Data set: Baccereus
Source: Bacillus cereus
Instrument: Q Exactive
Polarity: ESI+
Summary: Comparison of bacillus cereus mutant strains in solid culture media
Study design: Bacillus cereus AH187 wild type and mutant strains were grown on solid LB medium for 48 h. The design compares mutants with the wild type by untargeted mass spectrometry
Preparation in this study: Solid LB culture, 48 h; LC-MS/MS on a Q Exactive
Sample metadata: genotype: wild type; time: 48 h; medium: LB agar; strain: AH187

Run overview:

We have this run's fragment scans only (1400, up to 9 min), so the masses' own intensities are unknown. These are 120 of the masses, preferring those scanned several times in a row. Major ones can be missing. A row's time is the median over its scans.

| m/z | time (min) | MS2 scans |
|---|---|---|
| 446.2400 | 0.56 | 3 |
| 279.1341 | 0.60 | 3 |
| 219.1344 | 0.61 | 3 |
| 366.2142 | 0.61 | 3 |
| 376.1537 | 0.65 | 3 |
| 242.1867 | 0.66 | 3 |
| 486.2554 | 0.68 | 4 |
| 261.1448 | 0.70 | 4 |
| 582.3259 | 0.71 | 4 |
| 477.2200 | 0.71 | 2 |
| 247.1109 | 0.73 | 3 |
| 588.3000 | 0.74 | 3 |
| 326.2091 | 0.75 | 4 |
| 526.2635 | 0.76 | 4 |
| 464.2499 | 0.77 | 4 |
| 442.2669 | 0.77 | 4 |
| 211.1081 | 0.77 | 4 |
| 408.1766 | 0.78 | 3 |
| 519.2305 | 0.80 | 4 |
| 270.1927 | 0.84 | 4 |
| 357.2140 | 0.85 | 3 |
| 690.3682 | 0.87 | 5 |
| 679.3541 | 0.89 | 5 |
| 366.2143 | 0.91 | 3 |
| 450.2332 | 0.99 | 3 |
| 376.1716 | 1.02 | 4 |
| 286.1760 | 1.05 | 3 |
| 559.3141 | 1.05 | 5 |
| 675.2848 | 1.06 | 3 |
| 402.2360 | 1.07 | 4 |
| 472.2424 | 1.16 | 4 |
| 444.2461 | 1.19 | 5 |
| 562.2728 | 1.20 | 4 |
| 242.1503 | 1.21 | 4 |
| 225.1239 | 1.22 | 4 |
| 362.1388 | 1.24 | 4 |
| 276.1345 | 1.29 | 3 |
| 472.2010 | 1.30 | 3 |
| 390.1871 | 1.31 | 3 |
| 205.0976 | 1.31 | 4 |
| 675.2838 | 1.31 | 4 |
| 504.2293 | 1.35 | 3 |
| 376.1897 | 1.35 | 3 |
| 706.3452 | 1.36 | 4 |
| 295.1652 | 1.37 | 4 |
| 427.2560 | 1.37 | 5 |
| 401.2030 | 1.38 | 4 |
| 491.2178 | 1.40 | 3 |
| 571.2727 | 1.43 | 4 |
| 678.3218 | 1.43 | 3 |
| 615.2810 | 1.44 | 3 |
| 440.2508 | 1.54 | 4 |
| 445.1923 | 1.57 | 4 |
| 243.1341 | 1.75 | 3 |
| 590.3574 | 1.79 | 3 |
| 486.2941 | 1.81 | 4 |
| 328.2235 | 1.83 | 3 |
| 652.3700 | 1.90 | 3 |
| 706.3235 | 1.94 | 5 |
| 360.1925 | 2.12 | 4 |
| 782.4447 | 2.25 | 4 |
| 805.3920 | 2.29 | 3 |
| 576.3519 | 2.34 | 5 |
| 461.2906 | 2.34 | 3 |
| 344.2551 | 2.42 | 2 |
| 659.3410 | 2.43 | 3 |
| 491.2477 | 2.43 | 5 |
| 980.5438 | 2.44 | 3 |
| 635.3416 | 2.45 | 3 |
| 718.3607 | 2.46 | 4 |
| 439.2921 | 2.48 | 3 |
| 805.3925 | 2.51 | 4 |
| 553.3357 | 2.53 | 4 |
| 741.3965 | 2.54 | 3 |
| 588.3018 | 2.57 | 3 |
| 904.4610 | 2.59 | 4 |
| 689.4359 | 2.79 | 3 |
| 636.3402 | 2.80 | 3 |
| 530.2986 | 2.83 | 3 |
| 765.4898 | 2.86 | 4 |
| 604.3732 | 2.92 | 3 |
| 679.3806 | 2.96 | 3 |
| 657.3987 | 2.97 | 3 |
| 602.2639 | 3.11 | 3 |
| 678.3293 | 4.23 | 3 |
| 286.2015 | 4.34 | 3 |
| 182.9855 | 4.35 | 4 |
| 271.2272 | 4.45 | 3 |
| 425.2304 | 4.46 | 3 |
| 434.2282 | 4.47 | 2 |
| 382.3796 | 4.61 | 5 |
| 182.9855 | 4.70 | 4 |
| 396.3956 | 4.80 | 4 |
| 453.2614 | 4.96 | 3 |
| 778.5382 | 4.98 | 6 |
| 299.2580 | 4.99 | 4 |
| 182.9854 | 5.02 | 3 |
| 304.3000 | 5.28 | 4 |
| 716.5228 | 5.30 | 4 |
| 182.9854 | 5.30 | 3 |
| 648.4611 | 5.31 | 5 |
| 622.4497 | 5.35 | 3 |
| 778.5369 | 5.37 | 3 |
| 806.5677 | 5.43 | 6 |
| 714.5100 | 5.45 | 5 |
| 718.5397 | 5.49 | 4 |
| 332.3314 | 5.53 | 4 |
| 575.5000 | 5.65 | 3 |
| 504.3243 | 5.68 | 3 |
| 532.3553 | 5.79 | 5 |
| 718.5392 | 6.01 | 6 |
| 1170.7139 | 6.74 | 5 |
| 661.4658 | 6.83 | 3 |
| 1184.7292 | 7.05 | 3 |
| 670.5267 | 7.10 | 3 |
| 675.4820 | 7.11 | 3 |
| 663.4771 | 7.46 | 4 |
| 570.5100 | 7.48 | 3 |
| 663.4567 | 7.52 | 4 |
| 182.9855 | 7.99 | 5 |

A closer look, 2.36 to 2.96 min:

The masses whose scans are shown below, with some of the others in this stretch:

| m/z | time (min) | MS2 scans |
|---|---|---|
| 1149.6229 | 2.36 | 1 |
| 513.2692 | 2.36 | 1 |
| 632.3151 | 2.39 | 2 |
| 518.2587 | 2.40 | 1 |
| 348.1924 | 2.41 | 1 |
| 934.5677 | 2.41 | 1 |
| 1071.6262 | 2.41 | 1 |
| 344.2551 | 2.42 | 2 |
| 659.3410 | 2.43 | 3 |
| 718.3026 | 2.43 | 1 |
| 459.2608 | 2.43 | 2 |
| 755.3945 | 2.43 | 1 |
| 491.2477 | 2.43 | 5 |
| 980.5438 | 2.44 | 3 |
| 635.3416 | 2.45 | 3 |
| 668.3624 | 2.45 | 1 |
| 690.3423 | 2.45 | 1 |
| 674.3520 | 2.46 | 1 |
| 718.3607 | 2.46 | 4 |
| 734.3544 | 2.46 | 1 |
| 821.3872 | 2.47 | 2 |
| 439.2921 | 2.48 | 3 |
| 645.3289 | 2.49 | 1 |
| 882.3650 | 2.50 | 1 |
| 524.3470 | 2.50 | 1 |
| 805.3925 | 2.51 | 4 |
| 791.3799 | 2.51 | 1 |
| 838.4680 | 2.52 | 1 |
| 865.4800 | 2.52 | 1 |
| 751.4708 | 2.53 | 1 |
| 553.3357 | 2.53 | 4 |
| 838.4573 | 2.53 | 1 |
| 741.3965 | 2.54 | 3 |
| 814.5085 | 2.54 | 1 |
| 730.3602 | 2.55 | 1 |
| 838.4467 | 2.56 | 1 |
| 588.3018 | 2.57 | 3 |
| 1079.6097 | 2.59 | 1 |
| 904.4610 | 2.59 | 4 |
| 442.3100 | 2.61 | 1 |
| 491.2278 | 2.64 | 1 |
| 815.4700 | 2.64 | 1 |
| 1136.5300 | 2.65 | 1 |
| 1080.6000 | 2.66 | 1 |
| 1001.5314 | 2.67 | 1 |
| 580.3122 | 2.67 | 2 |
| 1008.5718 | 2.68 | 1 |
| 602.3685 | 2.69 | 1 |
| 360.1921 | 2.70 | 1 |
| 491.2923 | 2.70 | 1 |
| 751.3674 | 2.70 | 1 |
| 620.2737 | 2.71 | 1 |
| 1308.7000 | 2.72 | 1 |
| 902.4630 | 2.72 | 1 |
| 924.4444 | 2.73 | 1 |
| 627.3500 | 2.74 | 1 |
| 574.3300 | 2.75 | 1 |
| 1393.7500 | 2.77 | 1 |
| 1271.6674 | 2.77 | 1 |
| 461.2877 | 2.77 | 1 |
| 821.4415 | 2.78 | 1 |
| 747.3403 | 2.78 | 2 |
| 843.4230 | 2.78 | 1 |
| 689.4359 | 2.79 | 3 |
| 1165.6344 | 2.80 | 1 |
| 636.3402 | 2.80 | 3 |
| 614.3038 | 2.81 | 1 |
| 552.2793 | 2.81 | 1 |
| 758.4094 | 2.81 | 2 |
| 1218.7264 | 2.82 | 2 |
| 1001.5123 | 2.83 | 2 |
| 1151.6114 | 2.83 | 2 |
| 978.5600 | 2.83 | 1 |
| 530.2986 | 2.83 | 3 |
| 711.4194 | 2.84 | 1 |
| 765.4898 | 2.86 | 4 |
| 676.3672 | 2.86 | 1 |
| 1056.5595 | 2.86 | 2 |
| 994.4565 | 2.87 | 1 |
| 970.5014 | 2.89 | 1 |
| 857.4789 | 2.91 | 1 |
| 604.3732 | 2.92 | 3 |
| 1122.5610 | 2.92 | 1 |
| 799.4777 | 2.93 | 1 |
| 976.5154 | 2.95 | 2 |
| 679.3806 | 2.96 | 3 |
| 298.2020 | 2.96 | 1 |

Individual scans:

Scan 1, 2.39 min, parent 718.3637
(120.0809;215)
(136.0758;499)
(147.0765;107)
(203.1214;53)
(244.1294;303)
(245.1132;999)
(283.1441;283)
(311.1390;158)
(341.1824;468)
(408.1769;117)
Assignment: Ion formula probably C34H52N7O8S+. This scan alone may not settle the call. Confidence 0.73.
Chance of each structure for C34H51N7O8S [M+H]+: CSCCC(NC(=O)C(N)C(C)C)C(=O)NC(Cc1ccccc1)C(=O)N1CCCC1C(=O)N1CCCC1C(=O)NC(CCC(N)=O)C(=O)O (0.36); none of these (0.64)

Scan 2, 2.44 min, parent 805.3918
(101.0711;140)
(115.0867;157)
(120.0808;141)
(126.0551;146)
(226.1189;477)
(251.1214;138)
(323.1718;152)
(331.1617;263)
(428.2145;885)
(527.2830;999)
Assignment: Likely formula C37H56N8O10S ([M+H]+, ion C37H57N8O10S+). Confidence 0.90.
Chance of each structure for C37H56N8O10S [M+H]+: CSCCC(N)C(=O)NC(Cc1ccccc1)C(=O)N1CCCC1C(=O)N1CCCC1C(=O)NC(CCC(N)=O)C(=O)NC(CO)C(=O)NC(C(=O)O)C(C)C (in silico) (0.19); none of these (0.81)

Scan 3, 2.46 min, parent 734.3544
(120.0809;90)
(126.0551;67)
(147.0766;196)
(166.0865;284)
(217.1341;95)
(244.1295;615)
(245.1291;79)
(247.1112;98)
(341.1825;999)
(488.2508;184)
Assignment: Likely formula C34H51N7O9S ([M+H]+, ion C34H52N7O9S+). Confidence 0.73.

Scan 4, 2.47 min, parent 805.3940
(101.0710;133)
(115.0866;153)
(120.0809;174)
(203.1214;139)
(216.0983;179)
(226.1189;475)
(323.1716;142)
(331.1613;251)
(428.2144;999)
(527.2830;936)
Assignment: Likely formula C37H56N8O10S ([M+H]+, ion C37H57N8O10S+). Confidence 0.90.
Chance of each structure for C37H56N8O10S [M+H]+: CSCCC(N)C(=O)NC(Cc1ccccc1)C(=O)N1CCCC1C(=O)N1CCCC1C(=O)NC(CCC(N)=O)C(=O)NC(CO)C(=O)NC(C(=O)O)C(C)C (in silico) (0.19); none of these (0.81)

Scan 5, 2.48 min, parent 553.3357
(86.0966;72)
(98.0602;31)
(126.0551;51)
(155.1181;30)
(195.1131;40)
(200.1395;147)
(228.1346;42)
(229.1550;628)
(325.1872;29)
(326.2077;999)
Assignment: [M+H]+ of C26H44N6O7; a weak lead is CCC(C)C(NC(=O)C(N)CC(N)=O)C(=O)N1CCCC1C(=O)N1CCCC1C(=O)NC(CC(C)C)C(=O)O or something close to it. Confidence 0.53.

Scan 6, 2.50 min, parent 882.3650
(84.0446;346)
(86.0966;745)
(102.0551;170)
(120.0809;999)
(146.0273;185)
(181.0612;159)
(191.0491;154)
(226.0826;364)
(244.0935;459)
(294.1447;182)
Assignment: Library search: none. No confident formula. Small ions: 120.0809 C8H10N+, 102.0551 C4H8NO2+, 86.0966 C5H12N+, 84.0446 C4H6NO+. Often a marker: 120.0809 (phenylalanine immonium), 86.0966 (leucine or isoleucine immonium), 84.0446 (glutamate or glutamine fragment); isomers are possible.

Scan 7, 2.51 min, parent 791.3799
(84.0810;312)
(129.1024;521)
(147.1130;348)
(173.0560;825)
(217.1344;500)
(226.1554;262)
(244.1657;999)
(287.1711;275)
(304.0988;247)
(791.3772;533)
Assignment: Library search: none. No confident formula. Small ions: 173.0560 C6H9N2O4+, 147.1130 C6H15N2O2+, 129.1024 C6H13N2O+, 84.0810 C5H10N+. Often a marker: 84.0810 (lysine or pipecolate immonium); isomers are possible.

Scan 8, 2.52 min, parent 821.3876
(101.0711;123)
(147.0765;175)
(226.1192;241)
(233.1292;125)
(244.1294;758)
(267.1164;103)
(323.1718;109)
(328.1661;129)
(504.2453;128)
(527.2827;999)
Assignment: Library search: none. No confident formula. Small ions: 147.0765 C5H11N2O3+, 101.0711 C4H9N2O+.

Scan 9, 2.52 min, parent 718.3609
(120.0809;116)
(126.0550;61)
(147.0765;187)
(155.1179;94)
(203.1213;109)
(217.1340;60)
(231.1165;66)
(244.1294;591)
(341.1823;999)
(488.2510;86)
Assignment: [M+H]+ of C34H51N7O8S; a weak lead is CSCCC(NC(=O)C(N)C(C)C)C(=O)NC(Cc1ccccc1)C(=O)N1CCCC1C(=O)N1CCCC1C(=O)NC(CCC(N)=O)C(=O)O or something close to it. Confidence 0.56.

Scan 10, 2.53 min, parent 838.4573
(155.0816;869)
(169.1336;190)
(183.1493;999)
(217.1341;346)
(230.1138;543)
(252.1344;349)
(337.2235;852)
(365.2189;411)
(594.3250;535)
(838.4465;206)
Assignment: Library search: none. No confident formula. Small ions: 169.1336 C9H17N2O+, 155.0816 C7H11N2O2+.

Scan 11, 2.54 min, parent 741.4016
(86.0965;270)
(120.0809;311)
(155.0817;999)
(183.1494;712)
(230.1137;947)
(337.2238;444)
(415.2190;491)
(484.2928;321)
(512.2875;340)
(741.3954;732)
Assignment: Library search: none. No confident formula. Small ions: 155.0817 C7H11N2O2+, 120.0809 C8H10N+, 86.0965 C5H12N+. Often a marker: 120.0809 (phenylalanine immonium), 86.0965 (leucine or isoleucine immonium); isomers are possible.

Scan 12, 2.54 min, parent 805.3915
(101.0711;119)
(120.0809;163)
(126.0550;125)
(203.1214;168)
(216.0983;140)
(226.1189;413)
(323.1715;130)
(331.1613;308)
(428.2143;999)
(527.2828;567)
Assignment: Likely formula C37H56N8O10S ([M+H]+, ion C37H57N8O10S+). Confidence 0.87.

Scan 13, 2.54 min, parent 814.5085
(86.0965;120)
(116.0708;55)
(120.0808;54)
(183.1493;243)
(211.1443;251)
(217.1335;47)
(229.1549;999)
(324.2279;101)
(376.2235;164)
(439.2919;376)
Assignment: Ion formula probably C42H68N7O9+. Confidence 0.60.

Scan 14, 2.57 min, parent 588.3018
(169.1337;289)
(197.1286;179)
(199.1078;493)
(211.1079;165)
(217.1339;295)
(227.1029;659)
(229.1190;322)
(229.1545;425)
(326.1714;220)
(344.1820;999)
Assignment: Likely formula C29H41N5O8 ([M+H]+, ion C29H42N5O8+). Confidence 0.78.
Chance of each structure for C29H41N5O8 [M+H]+: CC(C)C(NC(=O)C(CCC(=O)O)NC(=O)C1CCCN1C(=O)C(Cc1ccccc1)NC(=O)C1CCCN1)C(=O)O (in silico) (0.22); none of these (0.78)

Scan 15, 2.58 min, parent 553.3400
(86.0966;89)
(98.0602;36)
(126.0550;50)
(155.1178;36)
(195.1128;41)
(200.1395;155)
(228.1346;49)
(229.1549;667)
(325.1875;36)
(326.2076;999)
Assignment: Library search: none. Ranked ion formulas (unconfirmed): C31H45N4O5+, score 0.21. Small ions: 126.0550 C6H8NO2+, 86.0966 C5H12N+.

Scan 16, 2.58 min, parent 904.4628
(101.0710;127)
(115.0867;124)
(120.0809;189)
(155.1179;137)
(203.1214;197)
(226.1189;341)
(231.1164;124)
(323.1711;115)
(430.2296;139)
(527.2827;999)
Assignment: Likely formula C42H65N9O11S ([M+H]+, ion C42H66N9O11S+). Confidence 0.75.
Chance of each structure for C42H65N9O11S [M+H]+: CSCCC(NC(=O)C(N)C(C)C)C(=O)NC(Cc1ccccc1)C(=O)N1CCCC1C(=O)N1CCCC1C(=O)NC(CCC(N)=O)C(=O)NC(CO)C(=O)NC(C(=O)O)C(C)C (in silico) (0.10); CSCCC(N)C(=O)NC(C(=O)NC(Cc1ccccc1)C(=O)N1CCCC1C(=O)N1CCCC1C(=O)NC(CCC(N)=O)C(=O)NC(CO)C(=O)NC(C(=O)O)C(C)C)C(C)C (in silico) (0.03); none of these (0.87)

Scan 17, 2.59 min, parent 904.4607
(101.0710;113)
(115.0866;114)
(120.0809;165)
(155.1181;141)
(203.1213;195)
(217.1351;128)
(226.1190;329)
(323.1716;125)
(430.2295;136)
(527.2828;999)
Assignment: Likely formula C42H65N9O11S ([M+H]+, ion C42H66N9O11S+). Confidence 0.75.
Chance of each structure for C42H65N9O11S [M+H]+: CSCCC(NC(=O)C(N)C(C)C)C(=O)NC(Cc1ccccc1)C(=O)N1CCCC1C(=O)N1CCCC1C(=O)NC(CCC(N)=O)C(=O)NC(CO)C(=O)NC(C(=O)O)C(C)C (in silico) (0.10); CSCCC(N)C(=O)NC(C(=O)NC(Cc1ccccc1)C(=O)N1CCCC1C(=O)N1CCCC1C(=O)NC(CCC(N)=O)C(=O)NC(CO)C(=O)NC(C(=O)O)C(C)C)C(C)C (in silico) (0.03); none of these (0.87)

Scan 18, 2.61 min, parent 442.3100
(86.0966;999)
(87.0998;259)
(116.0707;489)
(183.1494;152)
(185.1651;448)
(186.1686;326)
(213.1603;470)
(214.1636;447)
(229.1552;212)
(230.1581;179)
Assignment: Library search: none. No confident formula. Small ions: 116.0707 C5H10NO2+, 86.0966 C5H12N+. Often a marker: 86.0966 (leucine or isoleucine immonium); isomers are possible.

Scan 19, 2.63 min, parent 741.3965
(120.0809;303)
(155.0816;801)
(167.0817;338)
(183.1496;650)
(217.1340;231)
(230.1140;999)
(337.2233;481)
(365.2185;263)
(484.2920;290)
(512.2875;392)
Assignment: Likely formula C36H52N8O9 ([M+H]+, ion C36H53N8O9+). Confidence 0.83.
Chance of each structure for C36H52N8O9 [M+H]+: CCC(C)C(NC(=O)C1CCCN1C(=O)CNC(=O)C1CCCN1C(=O)C(N)Cc1ccccc1)C(=O)N1CCCC1C(=O)NC(CC(N)=O)C(=O)O (0.47); none of these (0.53)

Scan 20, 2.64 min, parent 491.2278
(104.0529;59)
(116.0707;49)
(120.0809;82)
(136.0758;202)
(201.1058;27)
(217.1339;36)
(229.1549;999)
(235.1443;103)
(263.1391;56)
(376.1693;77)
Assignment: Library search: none. No confident formula. Small ions: 136.0758 C8H10NO+, 120.0809 C8H10N+. Often a marker: 136.0758 (tyrosine immonium); isomers are possible.

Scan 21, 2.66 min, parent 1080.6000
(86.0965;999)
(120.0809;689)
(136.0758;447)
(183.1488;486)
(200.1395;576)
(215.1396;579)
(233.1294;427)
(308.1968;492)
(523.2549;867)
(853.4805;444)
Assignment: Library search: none. No confident formula. Small ions: 136.0758 C8H10NO+, 120.0809 C8H10N+, 86.0965 C5H12N+. Often a marker: 136.0758 (tyrosine immonium), 120.0809 (phenylalanine immonium), 86.0965 (leucine or isoleucine immonium); isomers are possible.

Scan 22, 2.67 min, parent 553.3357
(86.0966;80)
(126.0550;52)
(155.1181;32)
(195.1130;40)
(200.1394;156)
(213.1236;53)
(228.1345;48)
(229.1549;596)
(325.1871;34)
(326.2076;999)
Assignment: [M+H]+ of C26H44N6O7; a weak lead is CCC(C)C(NC(=O)C(N)CC(N)=O)C(=O)N1CCCC1C(=O)N1CCCC1C(=O)NC(CC(C)C)C(=O)O or something close to it. Confidence 0.53.

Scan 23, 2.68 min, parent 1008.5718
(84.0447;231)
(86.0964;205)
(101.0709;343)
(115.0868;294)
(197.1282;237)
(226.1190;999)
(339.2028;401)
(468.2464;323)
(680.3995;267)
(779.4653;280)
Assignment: [M+H]+ of C46H77N11O14; a weak lead is CCC(C)C(NC(=O)C(CCC(=O)O)NC(=O)C(CC(C)C)NC(=O)C(CCC(N)=O)NC(=O)C1CCCN1C(=O)C(N)C(C)C)C(=O)NC(C(=O)N1CCCC1C(=O)NC(CC(N)=O)C(=O)O)C(C)C or something close to it. Confidence 0.52.
Chance of each structure for C46H77N11O14 [M+H]+: CCC(C)C(NC(=O)C(CCC(=O)O)NC(=O)C(CC(C)C)NC(=O)C(CCC(N)=O)NC(=O)C1CCCN1C(=O)C(N)C(C)C)C(=O)NC(C(=O)N1CCCC1C(=O)NC(CC(N)=O)C(=O)O)C(C)C (0.24); none of these (0.76)

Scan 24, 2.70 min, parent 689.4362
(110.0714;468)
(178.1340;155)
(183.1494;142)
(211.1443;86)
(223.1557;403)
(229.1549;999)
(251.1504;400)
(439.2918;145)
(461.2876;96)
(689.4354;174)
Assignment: [M+H]+ of C34H56N8O7; a weak lead is CC(C)CC(NC(=O)C1CCCN1C(=O)C(CC(C)C)NC(=O)C1CCCN1C(=O)C(CC(C)C)NC(=O)C(N)Cc1cnc[nH]1)C(=O)O or something close to it. Confidence 0.51.
Chance of each structure for C34H56N8O7 [M+H]+: CC(C)CC(NC(=O)C1CCCN1C(=O)C(CC(C)C)NC(=O)C1CCCN1C(=O)C(CC(C)C)NC(=O)C(N)Cc1cnc[nH]1)C(=O)O (0.31); CC(C)CC(N)C(=O)NC(Cc1cnc[nH]1)C(=O)NC(CC(C)C)C(=O)N1CCCC1C(=O)NC(CC(C)C)C(=O)N1CCCC1C(=O)O (0.04); none of these (0.65)

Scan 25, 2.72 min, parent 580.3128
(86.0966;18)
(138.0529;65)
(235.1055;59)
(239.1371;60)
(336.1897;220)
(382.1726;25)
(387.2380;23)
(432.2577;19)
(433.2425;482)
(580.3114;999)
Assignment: [M+Na]+ of C29H43N5O6; probably CC(C)C(N)C(=O)NC(C(=O)N1CCCC1C(=O)N1CCCC1C(=O)NC(Cc1ccccc1)C(=O)O)C(C)C or a near isomer. Confidence 0.78. Likely class: Polypeptides.

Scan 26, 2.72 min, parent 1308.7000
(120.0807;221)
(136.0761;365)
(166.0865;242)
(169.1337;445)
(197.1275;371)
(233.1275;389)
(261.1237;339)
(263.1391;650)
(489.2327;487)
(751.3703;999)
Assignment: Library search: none. No confident formula. Small ions: 169.1337 C9H17N2O+, 136.0761 C8H10NO+, 120.0807 C8H10N+. Often a marker: 136.0761 (tyrosine immonium), 120.0807 (phenylalanine immonium); isomers are possible.

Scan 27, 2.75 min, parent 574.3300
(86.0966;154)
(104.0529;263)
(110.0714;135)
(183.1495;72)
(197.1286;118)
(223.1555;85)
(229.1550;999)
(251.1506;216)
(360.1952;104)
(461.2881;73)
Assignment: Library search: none. No confident formula. Small ions: 110.0714 C5H8N3+, 86.0966 C5H12N+. Often a marker: 86.0966 (leucine or isoleucine immonium); isomers are possible.

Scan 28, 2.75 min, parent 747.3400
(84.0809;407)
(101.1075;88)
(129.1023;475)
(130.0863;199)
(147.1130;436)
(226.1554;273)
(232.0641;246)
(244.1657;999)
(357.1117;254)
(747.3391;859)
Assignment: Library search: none. Ranked ion formulas (unconfirmed): C43H47N4O8+, score 0.24. Small ions: 147.1130 C6H15N2O2+, 130.0863 C6H12NO2+, 129.1023 C6H13N2O+, 101.1075 C5H13N2+, 84.0809 C5H10N+. Often a marker: 84.0809 (lysine or pipecolate immonium); isomers are possible.

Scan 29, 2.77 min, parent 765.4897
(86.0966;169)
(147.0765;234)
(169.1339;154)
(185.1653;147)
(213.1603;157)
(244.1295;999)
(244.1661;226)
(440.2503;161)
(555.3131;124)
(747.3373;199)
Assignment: Ion formula probably C37H65N8O9+. Confidence 0.58.

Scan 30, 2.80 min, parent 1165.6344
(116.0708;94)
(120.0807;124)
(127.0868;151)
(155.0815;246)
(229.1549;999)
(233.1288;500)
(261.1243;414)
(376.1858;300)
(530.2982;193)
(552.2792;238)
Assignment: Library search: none. No confident formula. Small ions: 155.0815 C7H11N2O2+, 127.0868 C6H11N2O+, 120.0807 C8H10N+, 116.0708 C5H10NO2+.

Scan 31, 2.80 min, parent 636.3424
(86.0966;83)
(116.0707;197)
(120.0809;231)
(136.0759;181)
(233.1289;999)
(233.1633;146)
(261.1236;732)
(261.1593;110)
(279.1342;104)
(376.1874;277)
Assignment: Likely formula C34H45N5O7 ([M+H]+, ion C34H46N5O7+). This scan alone may not settle the call. Confidence 0.92.
Chance of each structure for C34H45N5O7 [M+H]+: CC(C)CC(NC(=O)C(N)Cc1ccccc1)C(=O)N1CCCC1C(=O)NC(Cc1ccc(O)cc1)C(=O)N1CCCC1C(=O)O (in silico) (0.05); CCC(C)C(NC(=O)C(N)Cc1ccccc1)C(=O)N1CCCC1C(=O)NC(Cc1ccc(O)cc1)C(=O)N1CCCC1C(=O)O (in silico) (0.05); none of these (0.90)

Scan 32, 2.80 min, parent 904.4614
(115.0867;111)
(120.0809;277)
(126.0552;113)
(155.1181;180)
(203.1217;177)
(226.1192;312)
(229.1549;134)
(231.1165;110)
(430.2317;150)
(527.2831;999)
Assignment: Likely formula C42H65N9O11S ([M+H]+, ion C42H66N9O11S+). Confidence 0.75.
Chance of each structure for C42H65N9O11S [M+H]+: CSCCC(NC(=O)C(N)C(C)C)C(=O)NC(Cc1ccccc1)C(=O)N1CCCC1C(=O)N1CCCC1C(=O)NC(CCC(N)=O)C(=O)NC(CO)C(=O)NC(C(=O)O)C(C)C (in silico) (0.10); CSCCC(N)C(=O)NC(C(=O)NC(Cc1ccccc1)C(=O)N1CCCC1C(=O)N1CCCC1C(=O)NC(CCC(N)=O)C(=O)NC(CO)C(=O)NC(C(=O)O)C(C)C)C(C)C (in silico) (0.03); none of these (0.87)

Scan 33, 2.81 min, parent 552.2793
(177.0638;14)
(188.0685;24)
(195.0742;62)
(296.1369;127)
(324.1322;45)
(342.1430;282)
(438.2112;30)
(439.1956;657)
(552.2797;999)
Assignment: [M+Na]+ of C27H39N5O6; a weak lead is CC(C)CC(NC(=O)C1CCCN1C(=O)C(Cc1ccccc1)NC(=O)C1CCCN1C(=O)CN)C(=O)O or something close to it. Confidence 0.52. Likely class: Polypeptides.

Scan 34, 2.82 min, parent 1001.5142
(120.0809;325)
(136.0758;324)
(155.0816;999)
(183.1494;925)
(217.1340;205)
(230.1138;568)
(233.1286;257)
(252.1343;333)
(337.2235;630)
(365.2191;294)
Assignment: [M+H]+ of C50H68N10O12; a weak lead is CCC(C)C(NC(=O)C1CCCN1C(=O)CNC(=O)C1CCCN1C(=O)C(Cc1ccccc1)NC(=O)C1CCCN1C(=O)C(N)Cc1ccc(O)cc1)C(=O)N1CCCC1C(=O)NC(CC(N)=O)C(=O)O or something close to it. Confidence 0.52.
Chance of each structure for C50H68N10O12 [M+H]+: CCC(C)C(NC(=O)C1CCCN1C(=O)CNC(=O)C1CCCN1C(=O)C(Cc1ccccc1)NC(=O)C1CCCN1C(=O)C(N)Cc1ccc(O)cc1)C(=O)N1CCCC1C(=O)NC(CC(N)=O)C(=O)O (0.39); none of these (0.61)

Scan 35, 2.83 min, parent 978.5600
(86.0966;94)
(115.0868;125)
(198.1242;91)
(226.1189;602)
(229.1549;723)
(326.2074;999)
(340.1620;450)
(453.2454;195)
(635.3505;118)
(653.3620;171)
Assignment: Likely formula C45H75N11O13 ([M+H]+, ion C45H76N11O13+). Confidence 0.76.

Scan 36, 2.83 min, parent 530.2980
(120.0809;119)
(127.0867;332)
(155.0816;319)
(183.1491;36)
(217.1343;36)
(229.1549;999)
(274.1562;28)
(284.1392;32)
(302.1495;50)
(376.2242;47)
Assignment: Comes out with scan 33, and together they fit one molecule, C27H39N5O6, as [M+Na]+ there and [M+H]+ here. The ion is then C27H40N5O6+.
Chance of each structure for C27H39N5O6 [M+H]+: CCC(C)C(NC(=O)C1CCCN1C(=O)C(Cc1ccccc1)NC(=O)C1CCCN1C(=O)CN)C(=O)O (0.49); CC(C)CC(NC(=O)C1CCCN1C(=O)C(Cc1ccccc1)NC(=O)C1CCCN1C(=O)CN)C(=O)O (0.21); none of these (0.30)

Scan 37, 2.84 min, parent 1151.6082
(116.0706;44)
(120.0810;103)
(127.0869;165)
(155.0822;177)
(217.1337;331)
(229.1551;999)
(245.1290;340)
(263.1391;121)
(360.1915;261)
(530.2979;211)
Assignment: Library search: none. No confident formula. Small ions: 155.0822 C7H11N2O2+, 127.0869 C6H11N2O+, 120.0810 C8H10N+.

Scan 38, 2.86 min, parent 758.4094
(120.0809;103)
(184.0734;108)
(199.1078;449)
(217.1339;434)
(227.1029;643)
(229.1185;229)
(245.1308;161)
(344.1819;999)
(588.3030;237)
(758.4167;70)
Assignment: Likely formula C37H55N7O10 ([M+H]+, ion C37H56N7O10+). Confidence 0.84. Likely class: Carboxylic acids and derivatives.
Chance of each structure for C37H55N7O10 [M+H]+: CC(NC(=O)C(N)C(C)C)C(=O)N1CCCC1C(=O)NC(Cc1ccccc1)C(=O)N1CCCC1C(=O)NC(CCC(=O)O)C(=O)NC(C(=O)O)C(C)C (in silico) (0.22); none of these (0.78)

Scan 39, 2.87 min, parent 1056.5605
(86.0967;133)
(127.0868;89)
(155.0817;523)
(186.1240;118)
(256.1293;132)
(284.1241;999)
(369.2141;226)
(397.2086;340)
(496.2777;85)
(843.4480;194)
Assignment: Likely formula C46H77N11O17 ([M+H]+, ion C46H78N11O17+). This scan alone may not settle the call. Confidence 0.77.

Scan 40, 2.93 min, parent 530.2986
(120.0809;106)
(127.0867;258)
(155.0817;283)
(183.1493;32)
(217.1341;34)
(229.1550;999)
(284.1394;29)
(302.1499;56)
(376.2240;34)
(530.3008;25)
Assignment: Appears at about the same time as scan 33, and together they fit one molecule, C27H39N5O6, as [M+Na]+ there and [M+H]+ here. That would make the ion C27H40N5O6+.
Chance of each structure for C27H39N5O6 [M+H]+: CCC(C)C(NC(=O)C1CCCN1C(=O)C(Cc1ccccc1)NC(=O)C1CCCN1C(=O)CN)C(=O)O (0.49); CC(C)CC(NC(=O)C1CCCN1C(=O)C(Cc1ccccc1)NC(=O)C1CCCN1C(=O)CN)C(=O)O (0.21); none of these (0.30)

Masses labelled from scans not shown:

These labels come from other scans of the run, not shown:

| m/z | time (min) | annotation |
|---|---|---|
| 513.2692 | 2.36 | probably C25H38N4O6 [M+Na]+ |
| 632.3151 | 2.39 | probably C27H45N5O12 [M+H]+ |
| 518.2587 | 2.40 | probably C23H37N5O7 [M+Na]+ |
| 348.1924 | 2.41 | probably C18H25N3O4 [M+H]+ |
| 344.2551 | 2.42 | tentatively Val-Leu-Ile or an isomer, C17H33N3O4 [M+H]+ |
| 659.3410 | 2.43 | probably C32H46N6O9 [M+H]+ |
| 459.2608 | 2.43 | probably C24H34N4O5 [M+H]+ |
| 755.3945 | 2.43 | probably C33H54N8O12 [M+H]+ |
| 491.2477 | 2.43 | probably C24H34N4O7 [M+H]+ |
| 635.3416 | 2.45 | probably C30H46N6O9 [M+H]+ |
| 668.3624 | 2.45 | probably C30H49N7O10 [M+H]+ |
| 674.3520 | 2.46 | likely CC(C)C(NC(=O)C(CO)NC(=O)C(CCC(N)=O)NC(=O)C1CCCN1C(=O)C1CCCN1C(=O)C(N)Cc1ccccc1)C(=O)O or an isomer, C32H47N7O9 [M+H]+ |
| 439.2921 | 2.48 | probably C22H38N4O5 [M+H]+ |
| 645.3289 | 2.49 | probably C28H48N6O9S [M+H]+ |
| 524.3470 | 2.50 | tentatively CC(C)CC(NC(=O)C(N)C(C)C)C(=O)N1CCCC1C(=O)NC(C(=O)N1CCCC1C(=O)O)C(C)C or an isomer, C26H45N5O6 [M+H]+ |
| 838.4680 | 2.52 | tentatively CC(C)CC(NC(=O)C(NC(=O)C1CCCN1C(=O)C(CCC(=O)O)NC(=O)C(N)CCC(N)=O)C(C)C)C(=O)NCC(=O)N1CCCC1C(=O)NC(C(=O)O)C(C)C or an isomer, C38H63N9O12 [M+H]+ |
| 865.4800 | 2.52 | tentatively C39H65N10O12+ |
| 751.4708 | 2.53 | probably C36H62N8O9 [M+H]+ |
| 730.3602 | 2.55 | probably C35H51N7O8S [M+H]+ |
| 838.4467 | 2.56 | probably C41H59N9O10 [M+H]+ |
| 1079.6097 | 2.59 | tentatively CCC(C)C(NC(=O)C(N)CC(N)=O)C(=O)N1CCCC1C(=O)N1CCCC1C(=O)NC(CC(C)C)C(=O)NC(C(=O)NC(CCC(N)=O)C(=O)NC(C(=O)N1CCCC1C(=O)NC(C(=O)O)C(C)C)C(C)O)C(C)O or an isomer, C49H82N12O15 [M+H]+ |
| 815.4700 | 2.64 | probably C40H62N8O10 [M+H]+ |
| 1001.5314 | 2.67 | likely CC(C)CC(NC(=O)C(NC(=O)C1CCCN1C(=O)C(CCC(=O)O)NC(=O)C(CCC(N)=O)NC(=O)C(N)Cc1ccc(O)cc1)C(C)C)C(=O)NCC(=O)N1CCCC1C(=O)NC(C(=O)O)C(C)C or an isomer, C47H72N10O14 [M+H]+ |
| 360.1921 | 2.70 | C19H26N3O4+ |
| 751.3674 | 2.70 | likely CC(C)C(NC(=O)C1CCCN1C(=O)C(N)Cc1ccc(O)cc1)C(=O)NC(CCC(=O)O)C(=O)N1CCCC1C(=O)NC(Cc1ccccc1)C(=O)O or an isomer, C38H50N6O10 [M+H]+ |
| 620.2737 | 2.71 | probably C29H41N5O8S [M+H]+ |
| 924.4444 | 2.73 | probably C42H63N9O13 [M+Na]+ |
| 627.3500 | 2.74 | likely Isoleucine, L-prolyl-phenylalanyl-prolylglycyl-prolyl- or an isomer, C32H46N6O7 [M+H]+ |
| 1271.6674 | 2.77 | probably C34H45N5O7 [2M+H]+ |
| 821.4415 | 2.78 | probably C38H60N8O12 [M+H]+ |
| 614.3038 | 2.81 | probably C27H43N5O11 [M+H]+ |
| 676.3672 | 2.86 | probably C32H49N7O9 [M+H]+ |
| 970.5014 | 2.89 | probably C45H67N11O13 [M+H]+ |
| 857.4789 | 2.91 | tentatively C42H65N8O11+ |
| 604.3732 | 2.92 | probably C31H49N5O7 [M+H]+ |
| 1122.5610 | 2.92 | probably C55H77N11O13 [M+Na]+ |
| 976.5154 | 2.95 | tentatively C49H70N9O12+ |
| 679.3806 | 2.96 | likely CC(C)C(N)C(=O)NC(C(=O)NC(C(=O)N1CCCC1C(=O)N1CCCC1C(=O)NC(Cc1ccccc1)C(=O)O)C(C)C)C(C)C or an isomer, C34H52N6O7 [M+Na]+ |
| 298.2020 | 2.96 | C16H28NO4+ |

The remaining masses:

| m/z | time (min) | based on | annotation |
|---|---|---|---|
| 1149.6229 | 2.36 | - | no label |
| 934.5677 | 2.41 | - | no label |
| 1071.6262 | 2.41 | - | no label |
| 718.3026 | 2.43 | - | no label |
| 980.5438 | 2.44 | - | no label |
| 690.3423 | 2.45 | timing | probably [M+Na]+ of the molecule that gives 668.3624 (C30H49N7O10) |
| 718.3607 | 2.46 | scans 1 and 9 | tentatively CSCCC(NC(=O)C(N)C(C)C)C(=O)NC(Cc1ccccc1)C(=O)N1CCCC1C(=O)N1CCCC1C(=O)NC(CCC(N)=O)C(=O)O or an isomer, C34H51N7O8S [M+H]+ |
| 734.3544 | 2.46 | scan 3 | probably C34H51N7O9S [M+H]+ |
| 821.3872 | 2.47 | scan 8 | no label |
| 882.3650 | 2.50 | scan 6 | no label |
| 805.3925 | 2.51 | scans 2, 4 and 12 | probably C37H56N8O10S [M+H]+ |
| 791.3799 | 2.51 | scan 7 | no label |
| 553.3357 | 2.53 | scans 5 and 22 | tentatively CCC(C)C(NC(=O)C(N)CC(N)=O)C(=O)N1CCCC1C(=O)N1CCCC1C(=O)NC(CC(C)C)C(=O)O or an isomer, C26H44N6O7 [M+H]+ |
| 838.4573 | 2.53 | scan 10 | no label |
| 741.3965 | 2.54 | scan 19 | probably C36H52N8O9 [M+H]+ |
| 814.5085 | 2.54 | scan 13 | tentatively C42H68N7O9+ |
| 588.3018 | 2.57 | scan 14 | probably C29H41N5O8 [M+H]+ |
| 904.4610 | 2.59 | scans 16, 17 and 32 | probably C42H65N9O11S [M+H]+ |
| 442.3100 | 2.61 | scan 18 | no label |
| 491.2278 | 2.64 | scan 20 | no label |
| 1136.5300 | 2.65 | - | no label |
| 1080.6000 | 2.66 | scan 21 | no label |
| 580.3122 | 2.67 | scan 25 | likely CC(C)C(N)C(=O)NC(C(=O)N1CCCC1C(=O)N1CCCC1C(=O)NC(Cc1ccccc1)C(=O)O)C(C)C or an isomer, C29H43N5O6 [M+Na]+ |
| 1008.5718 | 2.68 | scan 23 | tentatively CCC(C)C(NC(=O)C(CCC(=O)O)NC(=O)C(CC(C)C)NC(=O)C(CCC(N)=O)NC(=O)C1CCCN1C(=O)C(N)C(C)C)C(=O)NC(C(=O)N1CCCC1C(=O)NC(CC(N)=O)C(=O)O)C(C)C or an isomer, C46H77N11O14 [M+H]+ |
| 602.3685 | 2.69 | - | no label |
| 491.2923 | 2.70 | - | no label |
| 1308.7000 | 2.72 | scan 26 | no label |
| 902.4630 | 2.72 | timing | probably [M+H]+ of the molecule that gives 924.4444 (C42H63N9O13) |
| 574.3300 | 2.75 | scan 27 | no label |
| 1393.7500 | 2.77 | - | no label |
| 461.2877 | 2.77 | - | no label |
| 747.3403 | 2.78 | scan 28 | no label |
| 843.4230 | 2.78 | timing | probably [M+Na]+ of the molecule that gives 821.4415 (C38H60N8O12) |
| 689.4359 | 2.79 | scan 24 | tentatively CC(C)CC(NC(=O)C1CCCN1C(=O)C(CC(C)C)NC(=O)C1CCCN1C(=O)C(CC(C)C)NC(=O)C(N)Cc1cnc[nH]1)C(=O)O or an isomer, C34H56N8O7 [M+H]+ |
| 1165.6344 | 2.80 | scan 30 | no label |
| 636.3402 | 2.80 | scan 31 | probably C34H45N5O7 [M+H]+ |
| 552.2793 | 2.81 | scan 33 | tentatively CC(C)CC(NC(=O)C1CCCN1C(=O)C(Cc1ccccc1)NC(=O)C1CCCN1C(=O)CN)C(=O)O or an isomer, C27H39N5O6 [M+Na]+ |
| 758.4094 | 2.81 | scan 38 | probably C37H55N7O10 [M+H]+ |
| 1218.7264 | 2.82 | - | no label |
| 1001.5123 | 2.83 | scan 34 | tentatively CCC(C)C(NC(=O)C1CCCN1C(=O)CNC(=O)C1CCCN1C(=O)C(Cc1ccccc1)NC(=O)C1CCCN1C(=O)C(N)Cc1ccc(O)cc1)C(=O)N1CCCC1C(=O)NC(CC(N)=O)C(=O)O or an isomer, C50H68N10O12 [M+H]+ |
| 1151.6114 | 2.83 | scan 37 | no label |
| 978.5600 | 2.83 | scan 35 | probably C45H75N11O13 [M+H]+ |
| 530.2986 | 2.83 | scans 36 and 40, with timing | probably [M+H]+ of the molecule that gives 552.2793 (C27H39N5O6) |
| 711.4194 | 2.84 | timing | probably [M+Na]+ of the molecule that gives 689.4359 (C34H56N8O7) |
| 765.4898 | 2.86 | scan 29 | tentatively C37H65N8O9+ |
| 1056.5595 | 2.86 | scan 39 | probably C46H77N11O17 [M+H]+ |
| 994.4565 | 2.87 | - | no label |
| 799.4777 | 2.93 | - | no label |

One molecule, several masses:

- At 2.45 min, 2 masses probably come from one molecule, C30H49N7O10: 668.3624 [M+H]+ and 690.3423 [M+Na]+.
- At 2.73 min, 2 masses probably come from one molecule, C42H63N9O13: 924.4444 [M+Na]+ and 902.4630 [M+H]+.
- At 2.78 min, 2 masses probably come from one molecule, C38H60N8O12: 821.4415 [M+H]+ and 843.4230 [M+Na]+.
- At 2.79 min, 2 masses probably come from one molecule, tentatively CC(C)CC(NC(=O)C1CCCN1C(=O)C(CC(C)C)NC(=O)C1CCCN1C(=O)C(CC(C)C)NC(=O)C(N)Cc1cnc[nH]1)C(=O)O or an isomer (C34H56N8O7): 689.4359 [M+H]+ and 711.4194 [M+Na]+.
- At 2.81 min, 2 masses probably come from one molecule, tentatively CC(C)CC(NC(=O)C1CCCN1C(=O)C(Cc1ccccc1)NC(=O)C1CCCN1C(=O)CN)C(=O)O or an isomer (C27H39N5O6): 552.2793 [M+Na]+ and 530.2986 [M+H]+.